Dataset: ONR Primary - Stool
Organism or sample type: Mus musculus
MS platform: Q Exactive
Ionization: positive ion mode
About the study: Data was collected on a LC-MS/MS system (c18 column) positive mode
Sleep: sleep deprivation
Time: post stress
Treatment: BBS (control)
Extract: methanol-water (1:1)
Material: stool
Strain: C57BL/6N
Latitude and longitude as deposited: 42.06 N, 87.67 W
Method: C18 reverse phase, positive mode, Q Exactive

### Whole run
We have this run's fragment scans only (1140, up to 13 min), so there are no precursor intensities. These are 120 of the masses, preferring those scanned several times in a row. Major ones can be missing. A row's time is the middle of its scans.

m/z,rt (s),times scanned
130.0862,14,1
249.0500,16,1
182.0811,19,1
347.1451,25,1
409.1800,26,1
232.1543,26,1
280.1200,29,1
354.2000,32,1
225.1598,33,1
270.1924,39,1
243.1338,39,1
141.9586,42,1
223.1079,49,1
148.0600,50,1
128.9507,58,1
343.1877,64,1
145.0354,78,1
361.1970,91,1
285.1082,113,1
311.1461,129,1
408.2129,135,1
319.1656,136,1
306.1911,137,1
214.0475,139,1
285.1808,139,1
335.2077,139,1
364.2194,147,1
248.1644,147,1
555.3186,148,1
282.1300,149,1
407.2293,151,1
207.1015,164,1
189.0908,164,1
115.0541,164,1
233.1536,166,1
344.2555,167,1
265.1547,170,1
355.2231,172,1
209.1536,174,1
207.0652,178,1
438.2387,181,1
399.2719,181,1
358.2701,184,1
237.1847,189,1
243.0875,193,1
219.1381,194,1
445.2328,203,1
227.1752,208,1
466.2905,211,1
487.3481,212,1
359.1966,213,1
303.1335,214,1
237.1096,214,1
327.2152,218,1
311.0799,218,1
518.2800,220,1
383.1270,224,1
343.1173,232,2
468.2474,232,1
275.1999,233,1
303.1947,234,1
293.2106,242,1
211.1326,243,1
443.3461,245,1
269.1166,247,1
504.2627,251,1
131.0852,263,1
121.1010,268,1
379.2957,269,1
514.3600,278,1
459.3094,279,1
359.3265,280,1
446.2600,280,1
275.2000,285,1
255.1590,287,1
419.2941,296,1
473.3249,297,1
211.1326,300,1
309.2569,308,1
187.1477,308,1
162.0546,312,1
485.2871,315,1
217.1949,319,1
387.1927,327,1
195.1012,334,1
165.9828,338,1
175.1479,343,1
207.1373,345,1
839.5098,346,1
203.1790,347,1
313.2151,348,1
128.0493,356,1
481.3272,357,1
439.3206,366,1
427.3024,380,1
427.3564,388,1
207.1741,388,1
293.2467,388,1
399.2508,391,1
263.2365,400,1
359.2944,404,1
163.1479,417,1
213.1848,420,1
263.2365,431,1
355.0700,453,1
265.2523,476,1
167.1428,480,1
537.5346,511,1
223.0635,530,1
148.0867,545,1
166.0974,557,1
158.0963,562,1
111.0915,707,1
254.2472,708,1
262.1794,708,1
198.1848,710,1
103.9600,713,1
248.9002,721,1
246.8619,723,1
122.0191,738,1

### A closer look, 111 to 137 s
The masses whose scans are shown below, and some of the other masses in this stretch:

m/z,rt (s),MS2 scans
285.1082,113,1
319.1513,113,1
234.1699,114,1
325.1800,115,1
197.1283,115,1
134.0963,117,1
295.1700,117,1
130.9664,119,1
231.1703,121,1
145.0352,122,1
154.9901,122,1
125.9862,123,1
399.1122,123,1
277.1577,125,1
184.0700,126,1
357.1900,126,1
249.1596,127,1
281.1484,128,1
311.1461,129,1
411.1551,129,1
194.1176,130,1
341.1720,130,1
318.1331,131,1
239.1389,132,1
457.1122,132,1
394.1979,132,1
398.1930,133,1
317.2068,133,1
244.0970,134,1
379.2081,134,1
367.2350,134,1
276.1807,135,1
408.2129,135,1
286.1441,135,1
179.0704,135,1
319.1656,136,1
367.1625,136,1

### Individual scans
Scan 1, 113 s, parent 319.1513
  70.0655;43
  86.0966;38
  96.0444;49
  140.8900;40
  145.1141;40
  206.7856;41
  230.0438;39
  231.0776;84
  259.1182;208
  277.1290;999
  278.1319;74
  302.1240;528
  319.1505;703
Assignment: Tentative composition C14H19N6O3+. Estimated probability 0.77.
Fragment ions: 319.1505 C14H19N6O3+ precursor; 302.1240 C14H16N5O3+ (loss of NH3); 277.1290 C13H17N4O3+ (loss of CH2N2); 259.1182 C13H15N4O2+ (loss of CH4N2O); 96.0444 C5H6NO+; 70.0655 C4H8N+

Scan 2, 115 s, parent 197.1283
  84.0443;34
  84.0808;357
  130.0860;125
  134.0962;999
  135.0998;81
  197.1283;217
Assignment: Likely alpha-Amino-1H-pyrrole-1-hexanoic acid, NC(CCCCn1cccc1)C(=O)O (C10H16N2O2, [M+H]+). Estimated probability 0.71. Likely class: Carboxylic acids and derivatives.
Fragment ions: 197.1283 C10H17N2O2+ precursor; 134.0962 C9H12N+ (loss of CH5NO2); 130.0860 C6H12NO2+ (loss of C4H5N); 84.0808 C5H10N+
Structure candidates for C10H16N2O2 [M+H]+, most likely first: alpha-Amino-1H-pyrrole-1-hexanoic acid, NC(CCCCn1cccc1)C(=O)O 0.71; something else 0.29

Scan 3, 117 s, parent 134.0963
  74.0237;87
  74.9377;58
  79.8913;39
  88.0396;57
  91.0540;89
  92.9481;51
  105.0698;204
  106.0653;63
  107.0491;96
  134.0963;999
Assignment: Composition C9H12N+; not identified further. May be an in-source fragment.

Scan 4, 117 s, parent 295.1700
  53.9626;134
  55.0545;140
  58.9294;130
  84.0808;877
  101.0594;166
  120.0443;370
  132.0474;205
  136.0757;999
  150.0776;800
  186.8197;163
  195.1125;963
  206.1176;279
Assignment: Fragments with one fitting formula: 84.0808 C5H10N+, 55.0545 C4H7+.

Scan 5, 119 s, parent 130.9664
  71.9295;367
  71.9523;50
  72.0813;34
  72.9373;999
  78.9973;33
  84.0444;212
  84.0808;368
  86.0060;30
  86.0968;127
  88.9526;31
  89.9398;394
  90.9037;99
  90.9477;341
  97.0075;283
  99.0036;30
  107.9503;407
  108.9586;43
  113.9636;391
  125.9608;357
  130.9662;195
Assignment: Likely iron adduct ion: FeC2H5NO2+. Estimated probability 0.97.

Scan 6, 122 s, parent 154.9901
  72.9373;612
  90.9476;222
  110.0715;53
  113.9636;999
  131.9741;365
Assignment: Likely inorganic or metal-containing ion. Estimated probability 0.80.

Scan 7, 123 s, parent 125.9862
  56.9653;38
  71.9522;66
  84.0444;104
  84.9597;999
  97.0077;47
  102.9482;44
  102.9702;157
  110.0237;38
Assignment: Likely calcium adduct ion: CaC3H4NO2+. Estimated probability 0.65.

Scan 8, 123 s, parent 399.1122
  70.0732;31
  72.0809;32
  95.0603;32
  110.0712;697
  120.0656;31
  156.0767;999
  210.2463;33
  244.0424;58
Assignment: Fragments with one fitting formula: 156.0767 C6H10N3O2+, 110.0712 C5H8N3+. Formula candidates: C19H19N4O4S+ 0.33.

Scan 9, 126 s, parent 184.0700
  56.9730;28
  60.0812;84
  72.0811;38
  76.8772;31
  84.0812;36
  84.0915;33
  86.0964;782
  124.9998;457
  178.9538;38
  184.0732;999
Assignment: Fragments with one fitting formula: 60.0812 C3H10N+.

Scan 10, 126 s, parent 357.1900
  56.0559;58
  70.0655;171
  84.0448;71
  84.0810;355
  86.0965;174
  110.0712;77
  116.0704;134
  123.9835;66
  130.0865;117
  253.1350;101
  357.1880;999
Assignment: Tentative composition C17H26N4NaO3+. This ion alone may not settle the call. Estimated probability 0.50.
Fragment ions: 357.1880 C17H26N4NaO3+ precursor; 130.0865 C6H12NO2+; 116.0704 C5H10NO2+; 110.0712 C5H8N3+; 86.0965 C5H12N+; 84.0810 C5H10N+; 84.0448 C4H6NO+; 70.0655 C4H8N+

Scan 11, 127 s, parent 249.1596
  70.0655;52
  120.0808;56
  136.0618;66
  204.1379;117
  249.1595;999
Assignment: Tentative composition C14H21N2O2+. This ion alone may not settle the call. Estimated probability 0.59.
Fragment ions: 249.1595 C14H21N2O2+ precursor; 204.1379 C13H18NO+ (loss of CH3NO); 120.0808 C8H10N+; 70.0655 C4H8N+

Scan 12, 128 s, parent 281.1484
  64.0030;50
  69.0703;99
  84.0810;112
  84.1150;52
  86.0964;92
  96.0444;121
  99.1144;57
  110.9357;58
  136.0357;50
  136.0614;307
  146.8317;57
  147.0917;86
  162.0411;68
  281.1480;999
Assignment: Tentative composition C14H21N2O4+. This scan alone may not settle the call.

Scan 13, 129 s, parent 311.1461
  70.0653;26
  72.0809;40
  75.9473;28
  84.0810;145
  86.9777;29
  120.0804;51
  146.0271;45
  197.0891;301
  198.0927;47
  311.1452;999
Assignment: Fragments with one fitting formula: 120.0804 C8H10N+, 84.0810 C5H10N+, 72.0809 C4H10N+, 70.0653 C4H8N+.

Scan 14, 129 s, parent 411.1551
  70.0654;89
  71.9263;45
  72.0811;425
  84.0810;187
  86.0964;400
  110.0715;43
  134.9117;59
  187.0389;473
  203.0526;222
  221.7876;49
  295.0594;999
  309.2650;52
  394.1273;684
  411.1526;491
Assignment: Fragments with one fitting formula: 86.0964 C5H12N+, 84.0810 C5H10N+, 72.0811 C4H10N+, 70.0654 C4H8N+. Formula candidates: C17H28N2NaO6S+ 0.29; C14H27N4O8S+ 0.08.

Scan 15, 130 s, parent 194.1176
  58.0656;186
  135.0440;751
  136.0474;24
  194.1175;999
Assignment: Ion C11H16NO2+, likely [M]+ of C11H16NO2; structure open. Estimated probability 0.88.
Fragment ions: 194.1175 C11H16NO2+ precursor; 135.0440 C8H7O2+ (loss of C3H9N); 58.0656 C3H8N+
Structure candidates for C11H16NO2 [M]+, most likely first: (4-carboxyphenyl)methyl-trimethylazanium, C[N+](C)(C)Cc1ccc(C(=O)O)cc1 0.50; (3-carboxyphenyl)methyl-trimethylazanium, C[N+](C)(C)Cc1cccc(C(=O)O)c1 0.06; something else 0.44

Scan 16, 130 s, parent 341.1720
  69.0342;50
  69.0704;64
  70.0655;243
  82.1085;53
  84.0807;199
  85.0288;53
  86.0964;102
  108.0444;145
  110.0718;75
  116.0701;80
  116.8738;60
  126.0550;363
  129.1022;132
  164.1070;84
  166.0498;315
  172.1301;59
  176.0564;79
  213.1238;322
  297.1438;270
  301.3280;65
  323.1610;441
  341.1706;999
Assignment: Tentative composition C16H25N2O6+. This scan alone may not settle the call. Estimated probability 0.71.
Fragment ions: 341.1706 C16H25N2O6+ precursor; 323.1610 C16H23N2O5+ (loss of H2O); 297.1438 C14H21N2O5+ (loss of C2H4O); 213.1238 C10H17N2O3+; 166.0498 C8H8NO3+; 164.1070 C10H14NO+; 129.1022 C6H13N2O+; 126.0550 C6H8NO2+; 116.0701 C5H10NO2+; 108.0444 C6H6NO+; 86.0964 C5H12N+; 85.0288 C4H5O2+; 84.0807 C5H10N+; 70.0655 C4H8N+; 69.0704 C5H9+; 69.0342 C4H5O+
Structure candidates for C16H24N2O6 [M+H]+, most likely first: Miridesap, O=C(O)C1CCCN1C(=O)CCCCC(=O)N1CCCC1C(=O)O 0.36; something else 0.64

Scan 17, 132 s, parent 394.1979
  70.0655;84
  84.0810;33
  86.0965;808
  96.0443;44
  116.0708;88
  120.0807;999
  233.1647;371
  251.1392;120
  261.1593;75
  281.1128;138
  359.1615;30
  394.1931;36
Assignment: Tentatively Ile-Phe-Asp, CCC(C)C(N)C(=O)NC(Cc1ccccc1)C(=O)NC(CC(=O)O)C(=O)O or a related isomer (C19H27N3O6, [M+H]+). Estimated probability 0.51. Likely class: Carboxylic acids and derivatives.
Fragment ions: 394.1931 C19H28N3O6+ precursor; 281.1128 C13H17N2O5+; 261.1593 C15H21N2O2+; 251.1392 C13H19N2O3+; 233.1647 C14H21N2O+; 120.0807 C8H10N+; 116.0708 C5H10NO2+; 96.0443 C5H6NO+; 86.0965 C5H12N+; 70.0655 C4H8N+

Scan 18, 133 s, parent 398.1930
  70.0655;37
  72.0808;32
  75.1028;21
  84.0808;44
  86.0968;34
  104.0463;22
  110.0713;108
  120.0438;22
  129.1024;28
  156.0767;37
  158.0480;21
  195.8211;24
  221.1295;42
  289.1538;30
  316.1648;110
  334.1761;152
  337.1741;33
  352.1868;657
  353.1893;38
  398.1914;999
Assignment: Tentatively the lipid LPC 8:1;O (C16H32NO8P, [M+H]+). This scan alone may not settle the call. Estimated probability 0.54.
Fragment ions: 398.1914 C16H33NO8P+ precursor; 352.1868 C15H31NO6P+ (loss of CH2O2); 334.1761 C15H29NO5P+ (loss of CH2O2 + H2O); 221.1295 C10H22O3P+; 86.0968 C5H12N+; 84.0808 C5H10N+; 72.0808 C4H10N+; 70.0655 C4H8N+

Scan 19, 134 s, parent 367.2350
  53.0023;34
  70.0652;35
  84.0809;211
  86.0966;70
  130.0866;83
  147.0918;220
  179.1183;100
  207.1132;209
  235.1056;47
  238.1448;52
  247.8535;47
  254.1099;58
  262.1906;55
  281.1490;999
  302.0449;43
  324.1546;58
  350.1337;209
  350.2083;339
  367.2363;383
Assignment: Tentative composition C18H31N4O4+. This scan alone may not settle the call. Estimated probability 0.73.
Fragment ions: 367.2363 C18H31N4O4+ precursor; 350.2083 C18H28N3O4+ (loss of NH3); 281.1490 C14H21N2O4+ (loss of C4H10N2); 262.1906 C15H24N3O+; 238.1448 C13H20NO3+; 207.1132 C11H15N2O2+; 179.1183 C10H15N2O+; 147.0918 C9H11N2+; 130.0866 C6H12NO2+; 86.0966 C5H12N+; 84.0809 C5H10N+

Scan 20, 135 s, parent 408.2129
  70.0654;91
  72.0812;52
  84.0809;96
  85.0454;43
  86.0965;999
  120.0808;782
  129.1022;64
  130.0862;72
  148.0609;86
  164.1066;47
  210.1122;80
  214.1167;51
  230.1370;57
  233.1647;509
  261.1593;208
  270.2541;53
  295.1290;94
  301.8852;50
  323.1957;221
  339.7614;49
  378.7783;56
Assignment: Ion C20H30N3O6+, likely [M+H]+ of C20H29N3O6; structure open. Estimated probability 0.97. Likely class: Polypeptides.
Fragment ions: 323.1957 C17H27N2O4+ (loss of C3H3NO2); 295.1290 C14H19N2O5+; 261.1593 C15H21N2O2+; 233.1647 C14H21N2O+; 210.1122 C11H16NO3+; 164.1066 C10H14NO+; 148.0609 C5H10NO4+; 130.0862 C6H12NO2+; 129.1022 C6H13N2O+; 120.0808 C8H10N+; 86.0965 C5H12N+; 84.0809 C5H10N+; 72.0812 C4H10N+; 70.0654 C4H8N+
Structure candidates for C20H29N3O6 [M+H]+, most likely first: Leu-Phe-Glu, CC(C)CC(N)C(=O)NC(Cc1ccccc1)C(=O)NC(CCC(=O)O)C(=O)O 0.28; Ile-Phe-Glu, CCC(C)C(N)C(=O)NC(Cc1ccccc1)C(=O)NC(CCC(=O)O)C(=O)O 0.17; something else 0.55

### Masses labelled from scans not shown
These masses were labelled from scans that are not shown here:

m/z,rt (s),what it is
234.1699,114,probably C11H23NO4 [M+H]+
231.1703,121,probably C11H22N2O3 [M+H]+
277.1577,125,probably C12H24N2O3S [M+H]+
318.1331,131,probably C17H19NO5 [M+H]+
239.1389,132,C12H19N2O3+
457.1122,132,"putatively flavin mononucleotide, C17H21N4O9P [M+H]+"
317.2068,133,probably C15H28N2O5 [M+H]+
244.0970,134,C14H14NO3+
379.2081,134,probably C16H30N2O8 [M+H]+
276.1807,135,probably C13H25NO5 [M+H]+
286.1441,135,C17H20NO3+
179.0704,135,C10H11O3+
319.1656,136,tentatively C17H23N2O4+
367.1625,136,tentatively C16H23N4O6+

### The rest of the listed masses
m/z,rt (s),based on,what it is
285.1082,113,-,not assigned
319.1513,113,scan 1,tentatively C14H19N6O3+
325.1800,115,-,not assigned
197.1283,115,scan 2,"likely alpha-Amino-1H-pyrrole-1-hexanoic acid, C10H16N2O2 [M+H]+"
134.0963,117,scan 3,probably C9H12N+
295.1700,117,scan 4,not assigned
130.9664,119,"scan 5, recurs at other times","probably an iron adduct ion (perhaps background, or a peak's tail)"
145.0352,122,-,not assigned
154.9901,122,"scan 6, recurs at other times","probably an inorganic or metal-containing ion (perhaps background, or a peak's tail)"
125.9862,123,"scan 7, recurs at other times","probably a calcium adduct ion (perhaps background, or a peak's tail)"
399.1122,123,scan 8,not assigned
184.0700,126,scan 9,not assigned
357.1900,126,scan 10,tentatively C17H26N4NaO3+
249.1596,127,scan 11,tentatively C14H21N2O2+
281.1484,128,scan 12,tentatively C14H21N2O4+
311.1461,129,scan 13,not assigned
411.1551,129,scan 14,not assigned
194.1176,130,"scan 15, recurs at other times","probably C11H16NO2 [M]+ (perhaps background, or a peak's tail)"
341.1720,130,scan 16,tentatively C16H25N2O6+
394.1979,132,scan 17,"tentatively Ile-Phe-Asp or an isomer, C19H27N3O6 [M+H]+"
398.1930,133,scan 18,"tentatively LPC 8:1;O, C16H32NO8P [M+H]+"
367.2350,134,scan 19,tentatively C18H31N4O4+
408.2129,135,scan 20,probably C20H29N3O6 [M+H]+